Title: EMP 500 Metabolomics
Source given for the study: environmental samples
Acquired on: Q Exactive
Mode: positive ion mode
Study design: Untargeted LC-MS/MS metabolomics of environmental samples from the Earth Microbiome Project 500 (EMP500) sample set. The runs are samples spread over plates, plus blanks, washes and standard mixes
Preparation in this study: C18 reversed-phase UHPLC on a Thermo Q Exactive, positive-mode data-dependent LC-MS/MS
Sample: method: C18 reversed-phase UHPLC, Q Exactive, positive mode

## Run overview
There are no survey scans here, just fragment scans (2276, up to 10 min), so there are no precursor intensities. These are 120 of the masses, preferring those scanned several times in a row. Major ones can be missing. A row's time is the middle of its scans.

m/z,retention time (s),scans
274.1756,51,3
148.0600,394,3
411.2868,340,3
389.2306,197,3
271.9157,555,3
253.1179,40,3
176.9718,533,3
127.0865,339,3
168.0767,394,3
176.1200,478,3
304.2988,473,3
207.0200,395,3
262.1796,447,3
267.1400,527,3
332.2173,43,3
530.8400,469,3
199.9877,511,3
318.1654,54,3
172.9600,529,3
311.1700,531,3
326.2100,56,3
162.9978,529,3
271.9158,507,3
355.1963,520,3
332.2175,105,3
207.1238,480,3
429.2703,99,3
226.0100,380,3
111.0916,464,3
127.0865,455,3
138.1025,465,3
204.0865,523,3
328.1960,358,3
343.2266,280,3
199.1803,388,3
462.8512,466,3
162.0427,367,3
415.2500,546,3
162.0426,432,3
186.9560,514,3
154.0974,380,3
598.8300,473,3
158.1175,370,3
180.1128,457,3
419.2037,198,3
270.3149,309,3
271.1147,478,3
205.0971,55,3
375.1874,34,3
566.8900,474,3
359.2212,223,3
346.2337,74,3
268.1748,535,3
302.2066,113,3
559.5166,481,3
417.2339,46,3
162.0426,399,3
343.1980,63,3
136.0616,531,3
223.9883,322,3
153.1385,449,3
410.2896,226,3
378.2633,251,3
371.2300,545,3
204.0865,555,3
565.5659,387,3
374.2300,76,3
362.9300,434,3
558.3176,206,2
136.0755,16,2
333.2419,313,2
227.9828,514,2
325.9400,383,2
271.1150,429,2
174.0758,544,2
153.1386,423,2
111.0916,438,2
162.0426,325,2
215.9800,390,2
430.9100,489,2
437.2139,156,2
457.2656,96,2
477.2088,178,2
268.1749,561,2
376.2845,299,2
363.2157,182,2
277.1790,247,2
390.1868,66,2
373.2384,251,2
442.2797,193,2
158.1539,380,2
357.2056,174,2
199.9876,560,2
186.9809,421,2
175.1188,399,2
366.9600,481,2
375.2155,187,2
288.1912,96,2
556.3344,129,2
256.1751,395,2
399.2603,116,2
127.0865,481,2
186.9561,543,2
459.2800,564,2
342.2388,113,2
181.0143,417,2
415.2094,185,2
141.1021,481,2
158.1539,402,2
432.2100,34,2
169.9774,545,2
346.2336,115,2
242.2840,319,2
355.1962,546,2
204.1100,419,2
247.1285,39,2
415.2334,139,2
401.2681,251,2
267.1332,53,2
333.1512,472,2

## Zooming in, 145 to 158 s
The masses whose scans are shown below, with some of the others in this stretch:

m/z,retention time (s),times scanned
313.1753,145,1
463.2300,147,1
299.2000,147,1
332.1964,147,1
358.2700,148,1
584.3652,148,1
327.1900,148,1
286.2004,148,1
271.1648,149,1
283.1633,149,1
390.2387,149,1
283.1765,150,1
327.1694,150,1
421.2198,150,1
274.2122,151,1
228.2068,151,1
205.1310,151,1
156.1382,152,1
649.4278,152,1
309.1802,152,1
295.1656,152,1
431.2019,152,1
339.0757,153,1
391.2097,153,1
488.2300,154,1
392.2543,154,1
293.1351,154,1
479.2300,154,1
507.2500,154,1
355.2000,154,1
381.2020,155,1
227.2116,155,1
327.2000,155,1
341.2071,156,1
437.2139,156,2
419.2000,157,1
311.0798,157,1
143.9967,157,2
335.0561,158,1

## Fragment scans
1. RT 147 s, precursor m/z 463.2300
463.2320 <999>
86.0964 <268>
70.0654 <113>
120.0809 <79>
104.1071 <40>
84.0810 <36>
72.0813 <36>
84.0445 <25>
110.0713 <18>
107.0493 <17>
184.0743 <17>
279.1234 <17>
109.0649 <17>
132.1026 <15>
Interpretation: Fragments with one fitting formula: 120.0809 C8H10N+, 110.0713 C5H8N3+, 109.0649 C7H9O+, 107.0493 C7H7O+, 104.1071 C5H14NO+, 86.0964 C5H12N+, 84.0810 C5H10N+, 84.0445 C4H6NO+, 72.0813 C4H10N+, 70.0654 C4H8N+. Possible markers: 120.0809 (phenylalanine immonium), 70.0654 (proline immonium). Formula candidates: C21H31N6O6+ 0.15. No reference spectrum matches.

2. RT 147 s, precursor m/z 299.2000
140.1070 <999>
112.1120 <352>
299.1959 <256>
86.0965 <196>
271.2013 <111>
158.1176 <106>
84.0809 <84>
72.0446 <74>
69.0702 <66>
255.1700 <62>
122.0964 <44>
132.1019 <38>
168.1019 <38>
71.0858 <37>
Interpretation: Fragments with one fitting formula: 112.1120 C7H14N+, 86.0965 C5H12N+, 84.0809 C5H10N+, 72.0446 C3H6NO+, 69.0702 C5H9+. Possible markers: 86.0965 (leucine or isoleucine immonium). No formula scored well. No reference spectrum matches.

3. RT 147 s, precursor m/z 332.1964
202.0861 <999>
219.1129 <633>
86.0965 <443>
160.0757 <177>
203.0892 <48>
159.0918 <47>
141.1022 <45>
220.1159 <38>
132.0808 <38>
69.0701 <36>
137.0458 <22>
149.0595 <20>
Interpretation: [M+H]+ of C18H25N3O3; a weak lead is COC(=O)C(Cc1c[nH]c2ccccc12)NC(=O)C(N)CC(C)C or something close to it.
Annotated peaks: 219.1129 = C12H15N2O2+ | 202.0861 = C12H12NO2+ | 160.0757 = C10H10NO+ | 159.0918 = C10H11N2+ | 141.1022 = C7H13N2O+ | 86.0965 = C5H12N+

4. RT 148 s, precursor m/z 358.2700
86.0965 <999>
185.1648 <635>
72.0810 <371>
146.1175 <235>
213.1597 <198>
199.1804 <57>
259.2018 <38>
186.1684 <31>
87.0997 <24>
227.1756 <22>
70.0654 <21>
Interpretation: Likely formula C18H35N3O4 ([M+H]+, ion C18H36N3O4+). Likely class: Polypeptides.
Annotated peaks: 213.1597 = C11H21N2O2+ | 199.1804 = C11H23N2O+ | 185.1648 = C10H21N2O+ | 146.1175 = C7H16NO2+ | 86.0965 = C5H12N+ | 72.0810 = C4H10N+

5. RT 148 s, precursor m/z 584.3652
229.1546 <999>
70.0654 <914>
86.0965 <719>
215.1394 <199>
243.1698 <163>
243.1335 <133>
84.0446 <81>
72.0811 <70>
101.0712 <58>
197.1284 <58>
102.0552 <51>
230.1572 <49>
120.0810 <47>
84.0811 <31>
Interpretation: Ion formula probably C28H50N5O8+.
Annotated peaks: 243.1698 = C12H23N2O3+ | 243.1335 = C11H19N2O4+ | 229.1546 = C11H21N2O3+ | 215.1394 = C10H19N2O3+ | 197.1284 = C10H17N2O2+ | 120.0810 = C8H10N+ | 102.0552 = C4H8NO2+ | 101.0712 = C4H9N2O+ | 86.0965 = C5H12N+ | 84.0446 = C4H6NO+ | 72.0811 = C4H10N+ | 70.0654 = C4H8N+

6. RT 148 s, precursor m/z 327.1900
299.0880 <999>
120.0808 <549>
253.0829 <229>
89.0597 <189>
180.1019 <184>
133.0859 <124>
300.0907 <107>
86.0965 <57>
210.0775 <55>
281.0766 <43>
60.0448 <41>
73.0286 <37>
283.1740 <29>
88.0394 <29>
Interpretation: Fragments with one fitting formula: 133.0859 C6H13O3+, 120.0808 C8H10N+, 89.0597 C4H9O2+, 86.0965 C5H12N+. Possible markers: 120.0808 (phenylalanine immonium), 89.0597 (polyethylene glycol unit). No formula scored well. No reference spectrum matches.

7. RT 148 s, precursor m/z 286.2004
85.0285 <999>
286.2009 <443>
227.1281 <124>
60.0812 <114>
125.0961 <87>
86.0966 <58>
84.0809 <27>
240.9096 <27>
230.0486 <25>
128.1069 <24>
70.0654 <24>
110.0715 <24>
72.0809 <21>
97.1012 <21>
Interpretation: Composition C15H28NO4+; not identified further. Likely class: Fatty Acyls.
Annotated peaks: 286.2009 = precursor | 227.1281 = C12H19O4+ (C3H9N lost) | 125.0961 = C8H13O+ | 86.0966 = C5H12N+ | 85.0285 = C4H5O2+ | 60.0812 = C3H10N+

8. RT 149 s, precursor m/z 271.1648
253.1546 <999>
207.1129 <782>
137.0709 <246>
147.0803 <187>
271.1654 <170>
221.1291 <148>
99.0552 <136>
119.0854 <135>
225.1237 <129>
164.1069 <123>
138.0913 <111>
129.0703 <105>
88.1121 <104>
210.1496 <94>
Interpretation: Likely formula C13H22N2O4 ([M+H]+, ion C13H23N2O4+). This scan alone may not settle the call.
Annotated peaks: 271.1654 = precursor | 253.1546 = C13H21N2O3+ (H2O lost) | 225.1237 = C11H17N2O3+ (C2H6O lost) | 221.1291 = C12H17N2O2+ | 210.1496 = C12H20NO2+ (CH3NO2 lost) | 207.1129 = C11H15N2O2+ | 164.1069 = C10H14NO+ | 147.0803 = C10H11O+ | 138.0913 = C8H12NO+ | 137.0709 = C7H9N2O+ | 129.0703 = C10H9+ | 119.0854 = C9H11+ | 99.0552 = C4H7N2O+ | 88.1121 = C5H14N+
Ranked candidates for C13H22N2O4 [M+H]+: 0.07 CCCC=CC(=O)NC(C(=O)NCC(=O)O)C(C)C (in silico) | 0.03 CCCC=CC(=O)NCC(=O)NC(C(=O)O)C(C)C (in silico) | 0.90 none of these

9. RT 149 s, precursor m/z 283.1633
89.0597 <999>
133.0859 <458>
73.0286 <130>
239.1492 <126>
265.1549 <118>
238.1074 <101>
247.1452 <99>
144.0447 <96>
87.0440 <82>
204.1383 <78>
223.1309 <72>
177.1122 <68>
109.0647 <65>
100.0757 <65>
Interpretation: Fragments with one fitting formula: 133.0859 C6H13O3+, 109.0647 C7H9O+, 100.0757 C5H10NO+, 89.0597 C4H9O2+, 87.0440 C4H7O2+, 73.0286 C3H5O2+. Possible markers: 133.0859 (polyethylene glycol unit), 89.0597 (polyethylene glycol unit). No formula scored well. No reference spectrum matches.

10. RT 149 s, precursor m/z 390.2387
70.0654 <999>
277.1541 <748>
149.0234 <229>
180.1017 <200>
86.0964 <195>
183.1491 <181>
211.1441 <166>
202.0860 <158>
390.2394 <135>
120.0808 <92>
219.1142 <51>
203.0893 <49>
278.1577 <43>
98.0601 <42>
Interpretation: Likely formula C21H31N3O4 ([M+H]+, ion C21H32N3O4+).
Annotated peaks: 390.2394 = precursor | 277.1541 = C15H21N2O3+ | 211.1441 = C11H19N2O2+ | 202.0860 = C12H12NO2+ | 183.1491 = C10H19N2O+ | 180.1017 = C10H14NO2+ | 149.0234 = C8H5O3+ | 120.0808 = C8H10N+ | 98.0601 = C5H8NO+ | 86.0964 = C5H12N+ | 70.0654 = C4H8N+
Ranked candidates for C21H31N3O4 [M+H]+: 0.20 COC(=O)C(Cc1ccccc1)NC(=O)C1CCCN1C(=O)C(N)CC(C)C (in silico) | 0.80 none of these

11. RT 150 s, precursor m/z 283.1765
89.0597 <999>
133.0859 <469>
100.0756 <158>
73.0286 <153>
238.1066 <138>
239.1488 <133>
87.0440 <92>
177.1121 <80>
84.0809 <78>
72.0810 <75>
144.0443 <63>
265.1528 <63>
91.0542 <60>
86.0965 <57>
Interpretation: Fragments with one fitting formula: 133.0859 C6H13O3+, 100.0756 C5H10NO+, 91.0542 C7H7+, 89.0597 C4H9O2+, 86.0965 C5H12N+, 84.0809 C5H10N+, 73.0286 C3H5O2+, 72.0810 C4H10N+. Possible markers: 133.0859 (polyethylene glycol unit), 89.0597 (polyethylene glycol unit). Formula candidates: C13H23N4O3+ 0.16. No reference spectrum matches.

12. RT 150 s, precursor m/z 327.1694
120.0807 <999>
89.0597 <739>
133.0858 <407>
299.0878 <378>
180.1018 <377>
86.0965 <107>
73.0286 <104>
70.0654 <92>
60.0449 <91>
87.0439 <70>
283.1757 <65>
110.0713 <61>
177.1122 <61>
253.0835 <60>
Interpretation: Ion formula probably C19H23N2O3+.
Annotated peaks: 180.1018 = C10H14NO2+ | 120.0807 = C8H10N+ | 87.0439 = C4H7O2+ | 86.0965 = C5H12N+ | 73.0286 = C3H5O2+ | 70.0654 = C4H8N+ | 60.0449 = C2H6NO+
Ranked candidates for C19H22N2O3 [M+H]+: 0.21 COC(=O)C(Cc1ccccc1)NC(=O)C(N)Cc1ccccc1 | 0.79 none of these

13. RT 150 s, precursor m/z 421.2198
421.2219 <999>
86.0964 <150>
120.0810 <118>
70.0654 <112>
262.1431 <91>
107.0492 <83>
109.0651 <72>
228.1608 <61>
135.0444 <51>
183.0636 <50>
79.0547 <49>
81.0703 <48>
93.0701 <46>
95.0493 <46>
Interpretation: Fragments with one fitting formula: 120.0810 C8H10N+, 109.0651 C7H9O+, 107.0492 C7H7O+, 95.0493 C6H7O+, 93.0701 C7H9+, 86.0964 C5H12N+, 81.0703 C6H9+, 79.0547 C6H7+, 70.0654 C4H8N+. Possible markers: 120.0810 (phenylalanine immonium), 86.0964 (leucine or isoleucine immonium), 70.0654 (proline immonium). No formula scored well. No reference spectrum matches.

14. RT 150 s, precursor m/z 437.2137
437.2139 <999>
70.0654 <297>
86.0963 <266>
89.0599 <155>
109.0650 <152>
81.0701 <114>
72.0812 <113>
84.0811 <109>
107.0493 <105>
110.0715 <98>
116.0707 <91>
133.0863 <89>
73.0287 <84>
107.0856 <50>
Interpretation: Fragments with one fitting formula: 133.0863 C6H13O3+, 116.0707 C5H10NO2+, 109.0650 C7H9O+, 107.0856 C8H11+, 107.0493 C7H7O+, 89.0599 C4H9O2+, 86.0963 C5H12N+, 84.0811 C5H10N+, 81.0701 C6H9+, 73.0287 C3H5O2+, 72.0812 C4H10N+, 70.0654 C4H8N+. Possible markers: 133.0863 (polyethylene glycol unit), 89.0599 (polyethylene glycol unit), 86.0963 (leucine or isoleucine immonium). No formula scored well. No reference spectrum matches.

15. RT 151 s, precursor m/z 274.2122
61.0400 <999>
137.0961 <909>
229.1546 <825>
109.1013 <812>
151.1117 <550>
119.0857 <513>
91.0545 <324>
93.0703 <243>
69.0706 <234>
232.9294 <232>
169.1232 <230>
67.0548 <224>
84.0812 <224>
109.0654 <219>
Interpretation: Mass differences fit C2H7N to 229.1546. Fragments with one fitting formula: 151.1117 C10H15O+, 137.0961 C9H13O+, 109.1013 C8H13+, 84.0812 C5H10N+, 67.0548 C5H7+. Possible markers: 84.0812 (lysine or pipecolate immonium). Formula candidates: C13H28N3O3+ 0.50. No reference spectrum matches.

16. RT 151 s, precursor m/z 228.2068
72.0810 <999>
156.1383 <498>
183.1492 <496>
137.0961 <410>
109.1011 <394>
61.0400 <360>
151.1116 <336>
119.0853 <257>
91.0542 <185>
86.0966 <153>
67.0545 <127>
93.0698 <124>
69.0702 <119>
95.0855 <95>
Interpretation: Composition C12H26N3O+; not identified further. This scan alone may not settle the call.
Annotated peaks: 183.1492 = C10H19N2O+ (C2H7N lost) | 156.1383 = C9H18NO+ (C3H8N2 lost) | 119.0853 = C9H11+ | 109.1011 = C8H13+ | 95.0855 = C7H11+ | 93.0698 = C7H9+ | 91.0542 = C7H7+ | 86.0966 = C5H12N+ | 72.0810 = C4H10N+ | 69.0702 = C5H9+ | 67.0545 = C5H7+

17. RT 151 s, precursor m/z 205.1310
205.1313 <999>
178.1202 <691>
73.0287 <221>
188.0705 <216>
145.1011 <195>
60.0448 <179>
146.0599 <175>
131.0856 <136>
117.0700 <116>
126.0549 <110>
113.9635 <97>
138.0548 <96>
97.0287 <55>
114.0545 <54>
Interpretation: Ion formula probably C10H18N2NaO+. This scan alone may not settle the call.
Annotated peaks: 205.1313 = precursor | 178.1202 = C9H17NNaO+ (HCN lost) | 131.0856 = C10H11+ | 117.0700 = C9H9+ | 60.0448 = C2H6NO+

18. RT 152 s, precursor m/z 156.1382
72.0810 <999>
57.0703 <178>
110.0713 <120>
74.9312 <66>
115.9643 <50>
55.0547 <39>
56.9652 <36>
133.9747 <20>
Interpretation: Composition C9H18NO+; not identified further.
Annotated peaks: 72.0810 = C4H10N+ (C5H8O lost) | 57.0703 = C4H9+ (C5H9NO lost)

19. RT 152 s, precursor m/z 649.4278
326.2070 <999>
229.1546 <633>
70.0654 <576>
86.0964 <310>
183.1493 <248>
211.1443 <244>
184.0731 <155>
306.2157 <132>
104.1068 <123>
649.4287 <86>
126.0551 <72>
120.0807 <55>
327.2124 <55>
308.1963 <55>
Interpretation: Fragments with one fitting formula: 126.0551 C6H8NO2+, 120.0807 C8H10N+, 104.1068 C5H14NO+, 86.0964 C5H12N+, 70.0654 C4H8N+. Possible markers: 70.0654 (proline immonium). No formula scored well. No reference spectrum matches.

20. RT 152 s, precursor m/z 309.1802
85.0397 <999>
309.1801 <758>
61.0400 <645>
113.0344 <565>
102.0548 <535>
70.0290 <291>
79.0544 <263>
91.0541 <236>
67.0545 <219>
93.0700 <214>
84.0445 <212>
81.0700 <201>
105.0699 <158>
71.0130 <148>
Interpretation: Ion formula probably C16H25N2O4+.
Annotated peaks: 309.1801 = precursor | 113.0344 = C4H5N2O2+ | 105.0699 = C8H9+ | 102.0548 = C4H8NO2+ | 93.0700 = C7H9+ | 91.0541 = C7H7+ | 85.0397 = C3H5N2O+ | 84.0445 = C4H6NO+ | 81.0700 = C6H9+ | 79.0544 = C6H7+ | 71.0130 = C3H3O2+ | 70.0290 = C3H4NO+ | 67.0545 = C5H7+

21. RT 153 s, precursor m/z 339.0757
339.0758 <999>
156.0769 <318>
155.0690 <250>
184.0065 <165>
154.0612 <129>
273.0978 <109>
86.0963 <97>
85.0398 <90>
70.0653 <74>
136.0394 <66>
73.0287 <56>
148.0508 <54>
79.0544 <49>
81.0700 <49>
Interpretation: Likely formula C13H14N4O5S ([M+H]+, ion C13H15N4O5S+). Likely class: Benzene and substituted derivatives.
Annotated peaks: 339.0758 = precursor | 273.0978 = C13H13N4O3+ (H2O2S lost) | 184.0065 = C7H6NO3S+ | 156.0769 = C6H10N3O2+ | 155.0690 = C6H9N3O2+• | 154.0612 = C6H8N3O2+ | 148.0508 = C7H6N3O+ | 136.0394 = C7H6NO2+ | 85.0398 = C3H5N2O+ | 81.0700 = C6H9+ | 79.0544 = C6H7+ | 73.0287 = C3H5O2+ | 70.0653 = C4H8N+
Ranked candidates for C13H14N4O5S [M+H]+: 0.45 COc1cc(NS(=O)(=O)c2ccc(NC=O)cc2)nc(OC)n1 | 0.08 COc1cc(OC)nc(NS(=O)(=O)c2ccc(NC=O)cc2)n1 (in silico) | 0.47 none of these

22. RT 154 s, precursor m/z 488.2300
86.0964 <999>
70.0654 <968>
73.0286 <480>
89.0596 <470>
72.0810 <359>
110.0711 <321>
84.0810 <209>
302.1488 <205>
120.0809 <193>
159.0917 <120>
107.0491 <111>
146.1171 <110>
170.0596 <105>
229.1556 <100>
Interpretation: Fragments with one fitting formula: 159.0917 C10H11N2+, 120.0809 C8H10N+, 110.0711 C5H8N3+, 107.0491 C7H7O+, 89.0596 C4H9O2+, 86.0964 C5H12N+, 84.0810 C5H10N+, 73.0286 C3H5O2+, 72.0810 C4H10N+, 70.0654 C4H8N+. Possible markers: 120.0809 (phenylalanine immonium), 110.0711 (histidine immonium), 89.0596 (polyethylene glycol unit). No formula scored well. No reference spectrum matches.

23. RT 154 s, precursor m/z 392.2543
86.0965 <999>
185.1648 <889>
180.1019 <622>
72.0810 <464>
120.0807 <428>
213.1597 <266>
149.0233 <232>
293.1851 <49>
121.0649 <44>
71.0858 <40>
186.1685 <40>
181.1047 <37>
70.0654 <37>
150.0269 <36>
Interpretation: Likely formula C21H33N3O4 ([M+H]+, ion C21H34N3O4+). Likely class: Polypeptides.
Annotated peaks: 293.1851 = C16H25N2O3+ (C5H9NO lost) | 213.1597 = C11H21N2O2+ | 185.1648 = C10H21N2O+ | 180.1019 = C10H14NO2+ | 149.0233 = C8H5O3+ | 121.0649 = C8H9O+ | 120.0807 = C8H10N+ | 86.0965 = C5H12N+ | 72.0810 = C4H10N+ | 71.0858 = C5H11+

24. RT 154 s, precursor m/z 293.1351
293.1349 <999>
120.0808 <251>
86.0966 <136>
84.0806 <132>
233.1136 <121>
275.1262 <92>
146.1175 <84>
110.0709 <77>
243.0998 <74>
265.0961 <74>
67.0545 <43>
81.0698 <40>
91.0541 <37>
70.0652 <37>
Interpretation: Mass differences fit C2H4O2 to 233.1136. Formula candidates: C12H17N6O3+ 0.87. Top candidate: [M+H]+ of C12H16N6O3. If C12H17N6O3+: peaks explained: 243.0998 C11H11N6O+, 233.1136 C10H13N6O+, 120.0808 C8H10N+, 110.0709 C5H8N3+, 91.0541 C7H7+, 86.0966 C5H12N+, 84.0806 C5H10N+, 81.0698 C6H9+, 70.0652 C4H8N+, 67.0545 C5H7+. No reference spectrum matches.

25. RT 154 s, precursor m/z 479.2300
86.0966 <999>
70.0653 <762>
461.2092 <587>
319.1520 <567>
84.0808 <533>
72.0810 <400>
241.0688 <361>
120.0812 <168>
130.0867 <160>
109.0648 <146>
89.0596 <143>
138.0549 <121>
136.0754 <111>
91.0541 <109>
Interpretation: Fragments with one fitting formula: 138.0549 C7H8NO2+, 136.0754 C8H10NO+, 130.0867 C6H12NO2+, 120.0812 C8H10N+, 109.0648 C7H9O+, 91.0541 C7H7+, 89.0596 C4H9O2+, 86.0966 C5H12N+, 84.0808 C5H10N+, 72.0810 C4H10N+, 70.0653 C4H8N+. Possible markers: 120.0812 (phenylalanine immonium), 86.0966 (leucine or isoleucine immonium), 84.0808 (lysine or pipecolate immonium). No formula scored well. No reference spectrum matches.

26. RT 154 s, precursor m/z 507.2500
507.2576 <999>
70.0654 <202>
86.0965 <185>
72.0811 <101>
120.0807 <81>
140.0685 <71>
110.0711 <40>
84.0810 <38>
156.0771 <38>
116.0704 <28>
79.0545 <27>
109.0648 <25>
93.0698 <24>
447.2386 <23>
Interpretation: Fragments with one fitting formula: 120.0807 C8H10N+, 116.0704 C5H10NO2+, 110.0711 C5H8N3+, 109.0648 C7H9O+, 93.0698 C7H9+, 86.0965 C5H12N+, 84.0810 C5H10N+, 79.0545 C6H7+, 72.0811 C4H10N+, 70.0654 C4H8N+. Possible markers: 120.0807 (phenylalanine immonium), 110.0711 (histidine immonium), 84.0810 (lysine or pipecolate immonium). No formula scored well. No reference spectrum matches.

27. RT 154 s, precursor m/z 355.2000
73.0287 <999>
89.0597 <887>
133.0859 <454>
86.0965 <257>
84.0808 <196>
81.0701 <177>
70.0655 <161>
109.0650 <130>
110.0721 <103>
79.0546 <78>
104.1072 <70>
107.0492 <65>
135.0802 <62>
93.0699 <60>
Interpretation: Ion formula probably C21H27N2O3+. This scan alone may not settle the call.
Annotated peaks: 135.0802 = C9H11O+ | 109.0650 = C7H9O+ | 107.0492 = C7H7O+ | 104.1072 = C5H14NO+ | 93.0699 = C7H9+ | 86.0965 = C5H12N+ | 84.0808 = C5H10N+ | 81.0701 = C6H9+ | 79.0546 = C6H7+ | 73.0287 = C3H5O2+ | 70.0655 = C4H8N+

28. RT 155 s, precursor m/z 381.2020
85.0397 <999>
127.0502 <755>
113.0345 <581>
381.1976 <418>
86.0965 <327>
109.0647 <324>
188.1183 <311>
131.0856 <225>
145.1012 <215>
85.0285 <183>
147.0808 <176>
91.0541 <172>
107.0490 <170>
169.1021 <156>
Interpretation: Fragments with one fitting formula: 145.1012 C11H13+, 131.0856 C10H11+, 127.0502 C5H7N2O2+, 113.0345 C4H5N2O2+, 109.0647 C7H9O+, 107.0490 C7H7O+, 91.0541 C7H7+, 86.0965 C5H12N+, 85.0397 C3H5N2O+, 85.0285 C4H5O2+. Possible markers: 91.0541 (benzyl or tropylium), 86.0965 (leucine or isoleucine immonium). Formula candidates: C19H29N2O6+ 0.29. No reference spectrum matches.

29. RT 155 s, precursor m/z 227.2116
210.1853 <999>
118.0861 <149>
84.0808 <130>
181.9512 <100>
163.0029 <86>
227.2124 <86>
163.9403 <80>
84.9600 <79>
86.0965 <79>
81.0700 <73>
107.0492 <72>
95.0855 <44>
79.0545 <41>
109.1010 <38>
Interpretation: Composition C13H27N2O+; not identified further.
Annotated peaks: 227.2124 = precursor | 210.1853 = C13H24NO+ (NH3 lost) | 107.0492 = C7H7O+ | 95.0855 = C7H11+ | 86.0965 = C5H12N+ | 84.0808 = C5H10N+ | 81.0700 = C6H9+ | 79.0545 = C6H7+

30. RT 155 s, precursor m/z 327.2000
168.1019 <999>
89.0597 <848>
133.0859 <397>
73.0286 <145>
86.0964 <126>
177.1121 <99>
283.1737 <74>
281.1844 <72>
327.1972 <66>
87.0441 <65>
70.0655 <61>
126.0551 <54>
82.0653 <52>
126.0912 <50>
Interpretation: Fragments with one fitting formula: 133.0859 C6H13O3+, 126.0551 C6H8NO2+, 89.0597 C4H9O2+, 87.0441 C4H7O2+, 86.0964 C5H12N+, 82.0653 C5H8N+, 73.0286 C3H5O2+, 70.0655 C4H8N+. Possible markers: 133.0859 (polyethylene glycol unit), 89.0597 (polyethylene glycol unit). No formula scored well. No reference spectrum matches.

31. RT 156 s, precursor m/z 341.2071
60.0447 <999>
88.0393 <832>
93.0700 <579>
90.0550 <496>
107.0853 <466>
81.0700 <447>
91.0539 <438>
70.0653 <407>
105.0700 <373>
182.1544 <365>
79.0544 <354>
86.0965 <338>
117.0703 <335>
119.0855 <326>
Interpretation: Likely formula C17H28N2O5 ([M+H]+, ion C17H29N2O5+). Likely class: Carboxylic acids and derivatives. This scan alone may not settle the call.
Annotated peaks: 182.1544 = C11H20NO+ | 119.0855 = C9H11+ | 117.0703 = C9H9+ | 107.0853 = C8H11+ | 105.0700 = C8H9+ | 93.0700 = C7H9+ | 91.0539 = C7H7+ | 90.0550 = C3H8NO2+ | 88.0393 = C3H6NO2+ | 86.0965 = C5H12N+ | 81.0700 = C6H9+ | 79.0544 = C6H7+ | 70.0653 = C4H8N+ | 60.0447 = C2H6NO+

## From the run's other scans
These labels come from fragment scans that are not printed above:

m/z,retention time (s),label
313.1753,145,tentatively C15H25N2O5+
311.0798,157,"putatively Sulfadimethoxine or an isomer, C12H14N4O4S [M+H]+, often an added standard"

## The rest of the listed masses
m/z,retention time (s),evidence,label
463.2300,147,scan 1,unlabelled
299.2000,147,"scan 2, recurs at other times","unlabelled (perhaps background, or a peak's tail)"
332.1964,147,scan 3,"tentatively COC(=O)C(Cc1c[nH]c2ccccc12)NC(=O)C(N)CC(C)C or an isomer, C18H25N3O3 [M+H]+"
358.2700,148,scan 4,probably C18H35N3O4 [M+H]+
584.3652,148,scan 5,tentatively C28H50N5O8+
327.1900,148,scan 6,unlabelled
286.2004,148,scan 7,C15H28NO4+
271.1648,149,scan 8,probably C13H22N2O4 [M+H]+
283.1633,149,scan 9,unlabelled
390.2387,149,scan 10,probably C21H31N3O4 [M+H]+
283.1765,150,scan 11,unlabelled
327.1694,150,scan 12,tentatively C19H23N2O3+
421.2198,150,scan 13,unlabelled
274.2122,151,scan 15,unlabelled
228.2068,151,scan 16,probably C12H26N3O+
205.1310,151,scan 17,tentatively C10H18N2NaO+
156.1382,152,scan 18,C9H18NO+
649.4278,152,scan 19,unlabelled
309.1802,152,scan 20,tentatively C16H25N2O4+
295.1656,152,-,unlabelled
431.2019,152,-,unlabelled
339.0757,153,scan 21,probably C13H14N4O5S [M+H]+
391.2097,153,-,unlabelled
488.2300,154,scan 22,unlabelled
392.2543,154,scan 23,probably C21H33N3O4 [M+H]+
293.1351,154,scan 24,unlabelled
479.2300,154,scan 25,unlabelled
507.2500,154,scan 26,unlabelled
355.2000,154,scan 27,tentatively C21H27N2O3+
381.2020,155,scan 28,unlabelled
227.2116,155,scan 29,C13H27N2O+
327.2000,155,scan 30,unlabelled
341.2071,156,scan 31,probably C17H28N2O5 [M+H]+
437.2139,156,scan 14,unlabelled
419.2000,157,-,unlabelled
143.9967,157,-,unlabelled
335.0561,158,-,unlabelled